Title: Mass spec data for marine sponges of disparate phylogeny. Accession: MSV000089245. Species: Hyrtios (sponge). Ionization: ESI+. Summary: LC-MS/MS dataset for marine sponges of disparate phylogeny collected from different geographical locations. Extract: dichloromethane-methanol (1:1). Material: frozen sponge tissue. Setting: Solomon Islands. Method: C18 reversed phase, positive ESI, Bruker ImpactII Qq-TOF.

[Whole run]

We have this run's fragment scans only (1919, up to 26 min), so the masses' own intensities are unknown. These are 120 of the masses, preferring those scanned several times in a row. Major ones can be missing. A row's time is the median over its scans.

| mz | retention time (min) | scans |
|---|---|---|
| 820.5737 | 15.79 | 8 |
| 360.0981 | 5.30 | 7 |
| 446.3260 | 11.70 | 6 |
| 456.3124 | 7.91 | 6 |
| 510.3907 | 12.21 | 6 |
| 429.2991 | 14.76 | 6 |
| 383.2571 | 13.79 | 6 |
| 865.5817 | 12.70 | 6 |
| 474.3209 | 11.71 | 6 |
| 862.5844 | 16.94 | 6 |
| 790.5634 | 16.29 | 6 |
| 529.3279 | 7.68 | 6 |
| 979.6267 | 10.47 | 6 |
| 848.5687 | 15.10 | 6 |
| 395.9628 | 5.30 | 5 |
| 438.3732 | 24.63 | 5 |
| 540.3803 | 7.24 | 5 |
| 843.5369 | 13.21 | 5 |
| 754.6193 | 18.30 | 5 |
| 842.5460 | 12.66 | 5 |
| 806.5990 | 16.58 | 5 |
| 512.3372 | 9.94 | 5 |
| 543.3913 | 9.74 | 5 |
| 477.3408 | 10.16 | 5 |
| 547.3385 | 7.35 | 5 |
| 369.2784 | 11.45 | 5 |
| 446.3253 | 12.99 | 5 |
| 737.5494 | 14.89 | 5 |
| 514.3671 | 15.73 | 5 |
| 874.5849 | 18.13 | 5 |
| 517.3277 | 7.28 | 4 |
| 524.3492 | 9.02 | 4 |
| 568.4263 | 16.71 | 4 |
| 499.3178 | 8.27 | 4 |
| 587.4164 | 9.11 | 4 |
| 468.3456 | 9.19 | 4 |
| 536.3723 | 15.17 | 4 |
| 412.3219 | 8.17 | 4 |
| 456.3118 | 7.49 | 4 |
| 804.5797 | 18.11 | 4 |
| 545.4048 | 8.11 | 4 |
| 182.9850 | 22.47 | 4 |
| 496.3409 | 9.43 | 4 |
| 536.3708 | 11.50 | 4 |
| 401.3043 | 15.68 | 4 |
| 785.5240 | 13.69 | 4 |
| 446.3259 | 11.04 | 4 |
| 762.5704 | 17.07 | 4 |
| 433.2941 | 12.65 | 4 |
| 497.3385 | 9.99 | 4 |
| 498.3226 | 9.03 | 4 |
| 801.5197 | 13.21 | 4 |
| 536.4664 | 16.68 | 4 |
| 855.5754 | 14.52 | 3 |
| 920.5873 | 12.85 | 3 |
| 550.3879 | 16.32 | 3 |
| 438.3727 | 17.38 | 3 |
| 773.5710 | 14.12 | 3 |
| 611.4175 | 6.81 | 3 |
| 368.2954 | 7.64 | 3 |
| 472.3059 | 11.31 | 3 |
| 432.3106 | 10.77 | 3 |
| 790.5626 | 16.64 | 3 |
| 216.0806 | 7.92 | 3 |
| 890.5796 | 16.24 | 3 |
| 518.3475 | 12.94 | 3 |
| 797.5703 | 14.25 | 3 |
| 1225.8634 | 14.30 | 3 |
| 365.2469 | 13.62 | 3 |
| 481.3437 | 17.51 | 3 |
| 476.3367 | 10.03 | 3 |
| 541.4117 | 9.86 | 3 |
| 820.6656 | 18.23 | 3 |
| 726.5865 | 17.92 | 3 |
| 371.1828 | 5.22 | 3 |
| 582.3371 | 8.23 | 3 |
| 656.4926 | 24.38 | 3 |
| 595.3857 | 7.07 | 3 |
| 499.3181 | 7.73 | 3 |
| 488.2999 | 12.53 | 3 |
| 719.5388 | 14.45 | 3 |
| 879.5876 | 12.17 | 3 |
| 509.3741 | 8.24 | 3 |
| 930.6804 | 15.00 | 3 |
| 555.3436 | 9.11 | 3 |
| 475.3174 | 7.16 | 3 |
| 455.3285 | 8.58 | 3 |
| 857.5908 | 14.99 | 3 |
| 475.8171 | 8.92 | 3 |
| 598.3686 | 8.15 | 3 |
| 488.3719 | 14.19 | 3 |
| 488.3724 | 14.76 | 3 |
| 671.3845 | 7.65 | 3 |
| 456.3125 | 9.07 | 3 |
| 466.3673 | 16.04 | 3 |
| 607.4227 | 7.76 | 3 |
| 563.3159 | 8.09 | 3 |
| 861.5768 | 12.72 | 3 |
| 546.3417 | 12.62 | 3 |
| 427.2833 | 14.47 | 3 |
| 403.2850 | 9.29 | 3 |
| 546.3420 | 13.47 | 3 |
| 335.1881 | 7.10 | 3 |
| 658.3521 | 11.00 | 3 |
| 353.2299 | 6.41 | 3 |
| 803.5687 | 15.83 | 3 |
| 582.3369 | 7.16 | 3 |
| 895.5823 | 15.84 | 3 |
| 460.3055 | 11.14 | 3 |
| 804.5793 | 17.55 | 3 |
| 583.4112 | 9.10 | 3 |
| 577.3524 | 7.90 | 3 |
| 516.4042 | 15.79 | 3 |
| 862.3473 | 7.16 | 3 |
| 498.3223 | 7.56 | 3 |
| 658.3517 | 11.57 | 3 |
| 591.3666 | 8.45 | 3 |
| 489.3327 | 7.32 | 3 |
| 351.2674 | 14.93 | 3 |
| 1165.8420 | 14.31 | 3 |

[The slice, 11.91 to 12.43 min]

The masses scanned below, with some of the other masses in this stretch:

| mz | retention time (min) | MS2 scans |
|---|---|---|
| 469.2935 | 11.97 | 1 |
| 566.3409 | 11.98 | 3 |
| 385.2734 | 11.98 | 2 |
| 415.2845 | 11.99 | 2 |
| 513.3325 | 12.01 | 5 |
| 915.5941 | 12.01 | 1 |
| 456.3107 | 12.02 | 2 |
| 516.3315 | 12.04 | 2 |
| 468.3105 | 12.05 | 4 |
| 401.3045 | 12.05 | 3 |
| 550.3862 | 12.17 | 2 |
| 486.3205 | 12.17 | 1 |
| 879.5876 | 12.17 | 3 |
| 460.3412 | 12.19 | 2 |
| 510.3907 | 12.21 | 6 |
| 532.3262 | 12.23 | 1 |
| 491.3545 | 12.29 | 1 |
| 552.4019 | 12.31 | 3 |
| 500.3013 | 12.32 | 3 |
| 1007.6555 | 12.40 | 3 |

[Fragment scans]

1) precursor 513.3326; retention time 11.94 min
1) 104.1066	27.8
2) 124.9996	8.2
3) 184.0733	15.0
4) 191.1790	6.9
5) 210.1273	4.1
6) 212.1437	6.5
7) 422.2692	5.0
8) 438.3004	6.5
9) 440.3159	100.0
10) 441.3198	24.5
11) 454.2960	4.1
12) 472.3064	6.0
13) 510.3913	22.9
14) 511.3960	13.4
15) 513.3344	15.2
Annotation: Best ion formula, uncertain: C26H51NaO6P+. This ion alone may not settle the call.

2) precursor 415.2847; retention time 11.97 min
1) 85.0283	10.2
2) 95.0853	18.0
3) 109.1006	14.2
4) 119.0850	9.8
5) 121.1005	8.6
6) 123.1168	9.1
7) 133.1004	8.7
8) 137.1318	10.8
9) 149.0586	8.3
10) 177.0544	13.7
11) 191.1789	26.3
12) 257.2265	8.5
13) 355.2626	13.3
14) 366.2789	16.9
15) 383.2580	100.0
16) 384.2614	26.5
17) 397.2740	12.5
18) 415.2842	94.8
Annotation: The ion is C26H39O4+.
Annotated peaks: 85.0283: C4H5O2+; 95.0853: C7H11+; 109.1006: C8H13+; 119.0850: C9H11+; 121.1005: C9H13+; 123.1168: C9H15+; 133.1004: C10H13+; 137.1318: C10H17+; 149.0586: C9H9O2+; 177.0544: C10H9O3+; 257.2265: C19H29+ (C7H10O4 lost); 355.2626: C24H35O2+ (C2H4O2 lost); 383.2580: C25H35O3+ (CH4O lost); 397.2740: C26H37O3+ (H2O lost); 415.2842: C26H39O4+ (precursor)

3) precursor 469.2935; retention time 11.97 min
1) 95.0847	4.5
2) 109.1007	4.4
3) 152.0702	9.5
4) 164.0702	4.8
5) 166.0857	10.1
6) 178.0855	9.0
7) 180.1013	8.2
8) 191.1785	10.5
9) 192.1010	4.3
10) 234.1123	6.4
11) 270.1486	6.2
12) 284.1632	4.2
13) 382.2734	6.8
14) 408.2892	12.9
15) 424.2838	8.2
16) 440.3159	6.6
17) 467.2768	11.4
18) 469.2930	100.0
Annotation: Fragments with one fitting formula: 109.1007 C8H13+, 95.0847 C7H11+.

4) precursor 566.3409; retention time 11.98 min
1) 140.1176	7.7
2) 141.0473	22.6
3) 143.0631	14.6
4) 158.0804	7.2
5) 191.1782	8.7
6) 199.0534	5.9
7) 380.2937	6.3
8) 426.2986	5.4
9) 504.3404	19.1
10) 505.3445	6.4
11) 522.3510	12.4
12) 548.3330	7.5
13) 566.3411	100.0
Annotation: Mass differences fit CO2 to 522.3510. Fragments with one fitting formula: 140.1176 C7H14N3+.

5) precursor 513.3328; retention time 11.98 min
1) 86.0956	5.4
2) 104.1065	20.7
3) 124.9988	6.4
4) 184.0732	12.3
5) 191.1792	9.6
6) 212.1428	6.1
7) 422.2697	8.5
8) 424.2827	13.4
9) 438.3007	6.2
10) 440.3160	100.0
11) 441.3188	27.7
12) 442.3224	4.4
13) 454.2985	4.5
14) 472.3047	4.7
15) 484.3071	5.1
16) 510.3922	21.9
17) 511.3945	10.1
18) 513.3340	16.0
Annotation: Fragments with one fitting formula: 104.1065 C5H14NO+, 86.0956 C5H12N+. Commonly read as 104.1065 (choline), though other structures fit.

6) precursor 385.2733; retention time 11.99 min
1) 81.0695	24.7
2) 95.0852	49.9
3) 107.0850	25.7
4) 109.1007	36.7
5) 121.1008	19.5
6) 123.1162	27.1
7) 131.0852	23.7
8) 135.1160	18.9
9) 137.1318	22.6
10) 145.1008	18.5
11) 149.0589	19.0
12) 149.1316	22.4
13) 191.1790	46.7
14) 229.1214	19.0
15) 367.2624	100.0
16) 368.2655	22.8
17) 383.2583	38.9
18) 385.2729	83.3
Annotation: The ion is C25H37O3+.
Annotated peaks: 81.0695: C6H9+; 95.0852: C7H11+; 107.0850: C8H11+; 109.1007: C8H13+; 121.1008: C9H13+; 123.1162: C9H15+; 131.0852: C10H11+; 135.1160: C10H15+; 137.1318: C10H17+; 145.1008: C11H13+; 149.0589: C9H9O2+; 149.1316: C11H17+; 229.1214: C15H17O2+ (C10H20O lost); 367.2624: C25H35O2+ (H2O lost); 385.2729: C25H37O3+ (precursor)

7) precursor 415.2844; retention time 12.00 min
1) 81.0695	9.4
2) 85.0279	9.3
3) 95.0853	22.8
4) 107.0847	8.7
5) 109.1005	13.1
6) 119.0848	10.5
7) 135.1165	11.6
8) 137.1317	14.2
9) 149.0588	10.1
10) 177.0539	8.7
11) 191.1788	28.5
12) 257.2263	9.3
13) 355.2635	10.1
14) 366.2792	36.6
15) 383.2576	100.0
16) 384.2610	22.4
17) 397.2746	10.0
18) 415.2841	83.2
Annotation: C26H39O4+; most likely C26H38O4 as [M+H]+. No structure assigned.
Annotated peaks: 81.0695: C6H9+; 85.0279: C4H5O2+; 95.0853: C7H11+; 107.0847: C8H11+; 109.1005: C8H13+; 119.0848: C9H11+; 135.1165: C10H15+; 137.1317: C10H17+; 149.0588: C9H9O2+; 177.0539: C10H9O3+; 257.2263: C19H29+ (C7H10O4 lost); 355.2635: C24H35O2+ (C2H4O2 lost); 383.2576: C25H35O3+ (CH4O lost); 397.2746: C26H37O3+ (H2O lost); 415.2841: C26H39O4+ (precursor)

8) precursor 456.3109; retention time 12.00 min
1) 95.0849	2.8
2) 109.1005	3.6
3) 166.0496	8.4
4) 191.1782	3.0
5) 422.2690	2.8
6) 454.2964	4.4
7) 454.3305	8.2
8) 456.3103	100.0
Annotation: Best ion formula, uncertain: C28H42NO4+. Possibly formed in the source.
Annotated peaks: 95.0849: C7H11+; 109.1005: C8H13+; 166.0496: C8H8NO3+; 422.2690: C27H36NO3+; 456.3103: C28H42NO4+ (precursor)

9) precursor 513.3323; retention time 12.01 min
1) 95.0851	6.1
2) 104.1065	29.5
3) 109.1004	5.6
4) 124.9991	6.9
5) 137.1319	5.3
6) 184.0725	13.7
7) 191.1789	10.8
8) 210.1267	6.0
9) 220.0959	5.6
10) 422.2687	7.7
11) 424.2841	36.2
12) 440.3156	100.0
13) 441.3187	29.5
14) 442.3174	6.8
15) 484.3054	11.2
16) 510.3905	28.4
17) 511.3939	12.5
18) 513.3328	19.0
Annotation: Fragments with one fitting formula: 137.1319 C10H17+, 109.1004 C8H13+, 104.1065 C5H14NO+, 95.0851 C7H11+. Commonly read as 104.1065 (choline), though other structures fit.

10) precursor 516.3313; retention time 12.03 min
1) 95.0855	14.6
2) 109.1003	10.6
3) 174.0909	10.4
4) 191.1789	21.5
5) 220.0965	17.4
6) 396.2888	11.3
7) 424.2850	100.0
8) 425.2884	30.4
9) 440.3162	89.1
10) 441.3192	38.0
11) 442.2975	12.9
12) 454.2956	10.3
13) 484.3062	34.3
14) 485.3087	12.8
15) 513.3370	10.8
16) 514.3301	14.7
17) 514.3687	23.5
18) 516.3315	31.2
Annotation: C30H46NO6+; most likely C30H45NO6 as [M+H]+. No structure assigned.
Annotated peaks: 95.0855: C7H11+; 109.1003: C8H13+; 174.0909: C11H12NO+; 220.0965: C12H14NO3+; 396.2888: C26H38NO2+ (C4H8O4 lost); 424.2850: C27H38NO3+ (C3H8O3 lost); 440.3162: C28H42NO3+ (C2H4O3 lost); 454.2956: C28H40NO4+ (C2H6O2 lost); 484.3062: C29H42NO5+ (CH4O lost); 516.3315: C30H46NO6+ (precursor)

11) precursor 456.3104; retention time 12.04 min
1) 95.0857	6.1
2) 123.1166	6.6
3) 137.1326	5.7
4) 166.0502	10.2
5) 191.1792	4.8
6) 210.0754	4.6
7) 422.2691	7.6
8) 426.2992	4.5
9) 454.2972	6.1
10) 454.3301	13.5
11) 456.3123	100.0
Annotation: Best ion formula, uncertain: C28H42NO4+. Possibly formed in the source.
Annotated peaks: 95.0857: C7H11+; 123.1166: C9H15+; 137.1326: C10H17+; 166.0502: C8H8NO3+; 210.0754: C10H12NO4+; 422.2691: C27H36NO3+; 426.2992: C27H40NO3+ (CH2O lost); 456.3123: C28H42NO4+ (precursor)

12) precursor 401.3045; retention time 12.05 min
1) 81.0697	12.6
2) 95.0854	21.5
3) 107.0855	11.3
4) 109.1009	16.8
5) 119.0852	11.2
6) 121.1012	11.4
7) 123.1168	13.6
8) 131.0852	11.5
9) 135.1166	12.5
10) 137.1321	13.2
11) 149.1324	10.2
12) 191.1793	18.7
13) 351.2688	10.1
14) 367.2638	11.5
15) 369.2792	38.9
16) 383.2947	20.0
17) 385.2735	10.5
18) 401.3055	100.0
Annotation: The ion is C26H41O3+.
Annotated peaks: 81.0697: C6H9+; 95.0854: C7H11+; 107.0855: C8H11+; 109.1009: C8H13+; 119.0852: C9H11+; 121.1012: C9H13+; 123.1168: C9H15+; 131.0852: C10H11+; 135.1166: C10H15+; 137.1321: C10H17+; 149.1324: C11H17+; 351.2688: C25H35O+; 367.2638: C25H35O2+; 369.2792: C25H37O2+ (CH4O lost); 383.2947: C26H39O2+ (H2O lost); 385.2735: C25H37O3+ (CH4 lost); 401.3055: C26H41O3+ (precursor)

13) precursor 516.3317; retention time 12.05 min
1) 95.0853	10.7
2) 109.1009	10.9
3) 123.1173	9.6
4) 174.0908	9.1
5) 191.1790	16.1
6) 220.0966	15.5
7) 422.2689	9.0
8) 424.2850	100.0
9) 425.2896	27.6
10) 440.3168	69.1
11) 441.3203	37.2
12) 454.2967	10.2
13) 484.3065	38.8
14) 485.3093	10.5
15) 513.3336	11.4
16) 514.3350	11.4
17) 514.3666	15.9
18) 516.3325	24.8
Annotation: C30H46NO6+; most likely C30H45NO6 as [M+H]+. No structure assigned.
Annotated peaks: 95.0853: C7H11+; 109.1009: C8H13+; 123.1173: C9H15+; 174.0908: C11H12NO+; 220.0966: C12H14NO3+; 422.2689: C27H36NO3+; 424.2850: C27H38NO3+ (C3H8O3 lost); 440.3168: C28H42NO3+ (C2H4O3 lost); 454.2967: C28H40NO4+ (C2H6O2 lost); 484.3065: C29H42NO5+ (CH4O lost); 516.3325: C30H46NO6+ (precursor)

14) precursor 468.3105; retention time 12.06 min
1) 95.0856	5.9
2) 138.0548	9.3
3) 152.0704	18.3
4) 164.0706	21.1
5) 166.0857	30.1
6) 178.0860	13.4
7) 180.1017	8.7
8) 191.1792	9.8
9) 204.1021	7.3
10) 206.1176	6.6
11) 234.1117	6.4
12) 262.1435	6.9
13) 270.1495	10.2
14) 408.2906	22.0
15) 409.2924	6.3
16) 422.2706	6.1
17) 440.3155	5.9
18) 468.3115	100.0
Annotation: C29H42NO4+; most likely C29H41NO4 as [M+H]+. No structure assigned. Likely class: Prenol lipids.
Annotated peaks: 95.0856: C7H11+; 138.0548: C7H8NO2+; 152.0704: C8H10NO2+; 164.0706: C9H10NO2+; 166.0857: C9H12NO2+; 178.0860: C10H12NO2+; 180.1017: C10H14NO2+; 204.1021: C12H14NO2+; 206.1176: C12H16NO2+; 234.1117: C13H16NO3+; 262.1435: C15H20NO3+; 270.1495: C17H20NO2+ (C12H22O2 lost); 408.2906: C27H38NO2+ (C2H4O2 lost); 440.3155: C28H42NO3+ (CO lost); 468.3115: C29H42NO4+ (precursor)

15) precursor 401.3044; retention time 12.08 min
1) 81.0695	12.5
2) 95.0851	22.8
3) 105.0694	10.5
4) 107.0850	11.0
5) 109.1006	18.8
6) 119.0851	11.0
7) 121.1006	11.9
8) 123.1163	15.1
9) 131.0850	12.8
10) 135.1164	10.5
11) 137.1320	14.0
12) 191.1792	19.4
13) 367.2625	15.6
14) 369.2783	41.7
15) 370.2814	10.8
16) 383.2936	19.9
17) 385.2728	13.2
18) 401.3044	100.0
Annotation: The ion is C26H41O3+.
Annotated peaks: 81.0695: C6H9+; 95.0851: C7H11+; 105.0694: C8H9+; 107.0850: C8H11+; 109.1006: C8H13+; 119.0851: C9H11+; 121.1006: C9H13+; 123.1163: C9H15+; 131.0850: C10H11+; 135.1164: C10H15+; 137.1320: C10H17+; 367.2625: C25H35O2+; 369.2783: C25H37O2+ (CH4O lost); 383.2936: C26H39O2+ (H2O lost); 385.2728: C25H37O3+ (CH4 lost); 401.3044: C26H41O3+ (precursor)

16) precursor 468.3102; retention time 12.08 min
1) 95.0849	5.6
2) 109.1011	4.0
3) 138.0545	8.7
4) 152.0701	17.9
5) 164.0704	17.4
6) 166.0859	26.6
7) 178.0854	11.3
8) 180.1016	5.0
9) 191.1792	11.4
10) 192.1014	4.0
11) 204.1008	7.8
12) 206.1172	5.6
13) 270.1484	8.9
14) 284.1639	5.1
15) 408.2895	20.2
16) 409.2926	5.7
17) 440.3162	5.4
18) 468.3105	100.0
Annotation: C29H42NO4+; most likely C29H41NO4 as [M+H]+. No structure assigned. Likely class: Prenol lipids.
Annotated peaks: 95.0849: C7H11+; 109.1011: C8H13+; 138.0545: C7H8NO2+; 152.0701: C8H10NO2+; 164.0704: C9H10NO2+; 166.0859: C9H12NO2+; 178.0854: C10H12NO2+; 180.1016: C10H14NO2+; 192.1014: C11H14NO2+; 204.1008: C12H14NO2+; 206.1172: C12H16NO2+; 270.1484: C17H20NO2+ (C12H22O2 lost); 284.1639: C18H22NO2+ (C11H20O2 lost); 408.2895: C27H38NO2+ (C2H4O2 lost); 440.3162: C28H42NO3+ (CO lost); 468.3105: C29H42NO4+ (precursor)

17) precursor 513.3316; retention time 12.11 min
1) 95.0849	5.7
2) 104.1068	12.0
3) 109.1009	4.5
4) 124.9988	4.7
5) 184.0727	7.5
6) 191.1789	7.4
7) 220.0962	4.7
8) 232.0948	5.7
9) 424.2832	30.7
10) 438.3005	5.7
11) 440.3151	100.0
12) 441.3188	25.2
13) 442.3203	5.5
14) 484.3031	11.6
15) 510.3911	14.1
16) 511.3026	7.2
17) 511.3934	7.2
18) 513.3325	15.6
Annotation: Fragments with one fitting formula: 104.1068 C5H14NO+, 95.0849 C7H11+.

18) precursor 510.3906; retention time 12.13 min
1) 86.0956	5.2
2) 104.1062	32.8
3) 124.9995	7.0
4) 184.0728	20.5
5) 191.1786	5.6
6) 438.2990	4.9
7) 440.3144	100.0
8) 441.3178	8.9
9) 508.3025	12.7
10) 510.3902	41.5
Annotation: C26H57NO6P+; most likely C26H56NO6P as [M+H]+. No structure assigned. Likely class: Glycerophospholipids.
Annotated peaks: 86.0956: C5H12N+; 104.1062: C5H14NO+; 124.9995: C2H6O4P+; 184.0728: C5H15NO4P+; 438.2990: C21H45NO6P+ (C5H12 lost); 440.3144: C21H47NO6P+ (C5H10 lost); 510.3902: C26H57NO6P+ (precursor)

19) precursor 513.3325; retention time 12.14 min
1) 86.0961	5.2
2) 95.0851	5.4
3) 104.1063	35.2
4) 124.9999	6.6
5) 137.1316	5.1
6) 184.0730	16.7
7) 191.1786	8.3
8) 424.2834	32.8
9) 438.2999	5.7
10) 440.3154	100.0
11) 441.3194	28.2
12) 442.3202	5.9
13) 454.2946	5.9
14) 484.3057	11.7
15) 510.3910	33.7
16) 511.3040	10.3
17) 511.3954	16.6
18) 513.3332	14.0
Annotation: Fragments with one fitting formula: 137.1316 C10H17+, 104.1063 C5H14NO+, 95.0851 C7H11+, 86.0961 C5H12N+. Commonly read as 104.1063 (choline), though other structures fit.

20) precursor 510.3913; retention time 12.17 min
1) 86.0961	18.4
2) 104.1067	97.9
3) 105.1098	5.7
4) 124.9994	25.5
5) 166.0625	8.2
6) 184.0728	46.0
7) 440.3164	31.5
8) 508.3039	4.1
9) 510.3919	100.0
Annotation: C26H57NO6P+; most likely C26H56NO6P as [M+H]+. No structure assigned. Likely class: Glycerophospholipids.
Annotated peaks: 86.0961: C5H12N+; 104.1067: C5H14NO+; 124.9994: C2H6O4P+; 166.0625: C5H13NO3P+; 184.0728: C5H15NO4P+; 510.3919: C26H57NO6P+ (precursor)

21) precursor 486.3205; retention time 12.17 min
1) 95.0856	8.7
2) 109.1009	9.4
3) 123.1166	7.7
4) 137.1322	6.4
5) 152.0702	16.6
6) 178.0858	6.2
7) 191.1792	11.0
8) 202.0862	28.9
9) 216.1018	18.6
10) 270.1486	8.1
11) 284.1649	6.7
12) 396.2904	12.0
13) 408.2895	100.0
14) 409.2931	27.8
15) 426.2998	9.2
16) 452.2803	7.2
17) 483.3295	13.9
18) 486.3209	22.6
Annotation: The ion is C29H44NO5+.
Annotated peaks: 95.0856: C7H11+; 109.1009: C8H13+; 123.1166: C9H15+; 137.1322: C10H17+; 152.0702: C8H10NO2+; 178.0858: C10H12NO2+; 202.0862: C12H12NO2+; 216.1018: C13H14NO2+; 270.1486: C17H20NO2+; 284.1649: C18H22NO2+; 396.2904: C26H38NO2+ (C3H6O3 lost); 408.2895: C27H38NO2+ (C2H6O3 lost); 426.2998: C27H40NO3+ (C2H4O2 lost); 452.2803: C28H38NO4+; 486.3209: C29H44NO5+ (precursor)

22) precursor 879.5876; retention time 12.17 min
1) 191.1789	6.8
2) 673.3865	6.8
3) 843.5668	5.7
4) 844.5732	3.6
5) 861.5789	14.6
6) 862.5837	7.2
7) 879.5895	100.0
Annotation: Mass differences fit H2O to 861.5789, 2 H2O to 843.5668.

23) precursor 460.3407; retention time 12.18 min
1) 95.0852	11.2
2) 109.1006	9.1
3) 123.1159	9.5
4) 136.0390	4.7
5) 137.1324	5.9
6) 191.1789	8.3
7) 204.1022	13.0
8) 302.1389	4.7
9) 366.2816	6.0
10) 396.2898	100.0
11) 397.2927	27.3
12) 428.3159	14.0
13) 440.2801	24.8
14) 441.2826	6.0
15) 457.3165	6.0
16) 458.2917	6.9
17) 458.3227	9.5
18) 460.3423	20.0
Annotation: C28H46NO4+; most likely C28H45NO4 as [M+H]+. No structure assigned. Likely class: Steroids and steroid derivatives.
Annotated peaks: 95.0852: C7H11+; 109.1006: C8H13+; 123.1159: C9H15+; 136.0390: C7H6NO2+; 137.1324: C10H17+; 204.1022: C12H14NO2+; 396.2898: C26H38NO2+; 428.3159: C27H42NO3+ (CH4O lost); 460.3423: C28H46NO4+ (precursor)

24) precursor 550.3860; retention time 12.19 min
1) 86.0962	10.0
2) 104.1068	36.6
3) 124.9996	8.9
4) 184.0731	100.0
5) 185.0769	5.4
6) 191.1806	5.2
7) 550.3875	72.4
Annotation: LPC 20:1, C28H56NO7P, [M+H]+; lysophosphatidylcholine by its class-specific fragments.
Annotated peaks: 86.0962: C5H12N+; 104.1068: C5H14NO+; 124.9996: C2H6O4P+; 184.0731: C5H15NO4P+; 550.3875: C28H57NO7P+ (precursor)

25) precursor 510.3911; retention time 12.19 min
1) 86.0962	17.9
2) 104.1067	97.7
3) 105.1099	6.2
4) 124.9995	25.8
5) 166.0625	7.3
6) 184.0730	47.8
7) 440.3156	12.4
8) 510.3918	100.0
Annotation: LPC O-18:0, C26H56NO6P, [M+H]+ (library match). The spectrum gives chain length, not branching or attachment site. Compound class: ether lysophosphatidylcholine.
Annotated peaks: 86.0962: C5H12N+; 104.1067: C5H14NO+; 124.9995: C2H6O4P+; 166.0625: C5H13NO3P+; 184.0730: C5H15NO4P+; 510.3918: C26H57NO6P+ (precursor)

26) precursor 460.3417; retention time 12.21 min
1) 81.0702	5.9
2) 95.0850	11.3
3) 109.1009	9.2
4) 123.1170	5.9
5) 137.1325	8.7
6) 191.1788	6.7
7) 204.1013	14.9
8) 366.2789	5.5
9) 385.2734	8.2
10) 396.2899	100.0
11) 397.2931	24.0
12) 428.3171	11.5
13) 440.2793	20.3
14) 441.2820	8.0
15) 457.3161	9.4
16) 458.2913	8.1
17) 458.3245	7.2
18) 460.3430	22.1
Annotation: C28H46NO4+; most likely C28H45NO4 as [M+H]+. No structure assigned. Likely class: Steroids and steroid derivatives.
Annotated peaks: 81.0702: C6H9+; 95.0850: C7H11+; 109.1009: C8H13+; 123.1170: C9H15+; 137.1325: C10H17+; 204.1013: C12H14NO2+; 366.2789: C25H36NO+; 385.2734: C25H37O3+ (C3H9NO lost); 396.2899: C26H38NO2+; 428.3171: C27H42NO3+ (CH4O lost); 460.3430: C28H46NO4+ (precursor)

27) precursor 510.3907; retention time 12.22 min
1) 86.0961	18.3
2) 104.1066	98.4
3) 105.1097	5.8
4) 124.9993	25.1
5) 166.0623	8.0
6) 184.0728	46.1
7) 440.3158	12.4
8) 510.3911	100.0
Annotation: Lipid LPC O-18:0 (C26H56NO6P, [M+H]+), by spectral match. (ether lysophosphatidylcholine).
Annotated peaks: 86.0961: C5H12N+; 104.1066: C5H14NO+; 124.9993: C2H6O4P+; 166.0623: C5H13NO3P+; 184.0728: C5H15NO4P+; 510.3911: C26H57NO6P+ (precursor)

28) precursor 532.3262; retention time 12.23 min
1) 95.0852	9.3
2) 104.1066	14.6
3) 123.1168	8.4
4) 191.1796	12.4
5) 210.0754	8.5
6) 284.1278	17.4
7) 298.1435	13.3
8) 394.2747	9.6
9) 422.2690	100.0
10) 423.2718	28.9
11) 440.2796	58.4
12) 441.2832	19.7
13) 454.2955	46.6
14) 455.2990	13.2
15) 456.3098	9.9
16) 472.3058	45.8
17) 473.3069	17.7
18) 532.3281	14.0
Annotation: C30H46NO7+; most likely C30H45NO7 as [M+H]+. No structure assigned.
Annotated peaks: 95.0852: C7H11+; 104.1066: C5H14NO+; 123.1168: C9H15+; 210.0754: C10H12NO4+; 284.1278: C17H18NO3+; 298.1435: C18H20NO3+; 394.2747: C26H36NO2+ (C4H10O5 lost); 422.2690: C27H36NO3+; 440.2796: C27H38NO4+ (C3H8O3 lost); 454.2955: C28H40NO4+ (C2H6O3 lost); 456.3098: C28H42NO4+ (C2H4O3 lost); 472.3058: C28H42NO5+ (C2H4O2 lost); 532.3281: C30H46NO7+ (precursor)

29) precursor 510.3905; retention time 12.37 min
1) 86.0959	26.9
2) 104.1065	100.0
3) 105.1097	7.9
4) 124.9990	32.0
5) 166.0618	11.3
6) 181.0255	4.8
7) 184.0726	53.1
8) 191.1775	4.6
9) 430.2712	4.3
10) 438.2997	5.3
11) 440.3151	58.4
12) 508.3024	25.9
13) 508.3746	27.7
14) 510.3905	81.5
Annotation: C26H57NO6P+; most likely C26H56NO6P as [M+H]+. No structure assigned. Likely class: Glycerophospholipids.
Annotated peaks: 86.0959: C5H12N+; 104.1065: C5H14NO+; 124.9990: C2H6O4P+; 166.0618: C5H13NO3P+; 181.0255: C5H10O5P+; 184.0726: C5H15NO4P+; 510.3905: C26H57NO6P+ (precursor)

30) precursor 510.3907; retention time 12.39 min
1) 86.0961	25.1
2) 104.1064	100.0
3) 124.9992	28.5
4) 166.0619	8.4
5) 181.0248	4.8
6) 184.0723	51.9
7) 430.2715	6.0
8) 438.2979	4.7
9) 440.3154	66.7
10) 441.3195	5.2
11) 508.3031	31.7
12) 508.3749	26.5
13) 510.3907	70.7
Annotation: C26H57NO6P+; most likely C26H56NO6P as [M+H]+. No structure assigned. Likely class: Glycerophospholipids.
Annotated peaks: 86.0961: C5H12N+; 104.1064: C5H14NO+; 124.9992: C2H6O4P+; 166.0619: C5H13NO3P+; 181.0248: C5H10O5P+; 184.0723: C5H15NO4P+; 438.2979: C21H45NO6P+ (C5H12 lost); 510.3907: C26H57NO6P+ (precursor)

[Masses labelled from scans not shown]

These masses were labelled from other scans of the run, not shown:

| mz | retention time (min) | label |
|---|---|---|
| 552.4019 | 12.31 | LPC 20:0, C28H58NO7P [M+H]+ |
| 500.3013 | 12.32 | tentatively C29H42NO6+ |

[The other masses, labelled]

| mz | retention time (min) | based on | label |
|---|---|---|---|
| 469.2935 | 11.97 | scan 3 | unassigned |
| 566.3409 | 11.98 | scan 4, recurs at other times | unassigned (perhaps background, or a peak's tail) |
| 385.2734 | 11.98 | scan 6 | C25H37O3+ |
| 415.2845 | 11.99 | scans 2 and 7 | probably C26H38O4 [M+H]+ |
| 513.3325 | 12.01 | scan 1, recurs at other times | tentatively C26H51NaO6P+ (perhaps background, or a peak's tail) |
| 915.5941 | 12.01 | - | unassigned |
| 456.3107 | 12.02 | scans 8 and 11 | tentatively C28H42NO4+ |
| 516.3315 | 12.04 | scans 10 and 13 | probably C30H45NO6 [M+H]+ |
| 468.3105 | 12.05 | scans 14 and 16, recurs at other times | probably C29H41NO4 [M+H]+ (perhaps background, or a peak's tail) |
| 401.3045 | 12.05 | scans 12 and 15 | C26H41O3+ |
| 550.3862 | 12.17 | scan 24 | LPC 20:1, C28H56NO7P [M+H]+ |
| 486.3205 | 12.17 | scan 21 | C29H44NO5+ |
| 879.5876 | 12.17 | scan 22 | unassigned |
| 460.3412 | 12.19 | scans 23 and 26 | probably C28H45NO4 [M+H]+ |
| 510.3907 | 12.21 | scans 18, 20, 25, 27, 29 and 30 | putatively LPC O-18:0, C26H56NO6P [M+H]+ |
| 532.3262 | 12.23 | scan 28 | probably C30H45NO7 [M+H]+ |
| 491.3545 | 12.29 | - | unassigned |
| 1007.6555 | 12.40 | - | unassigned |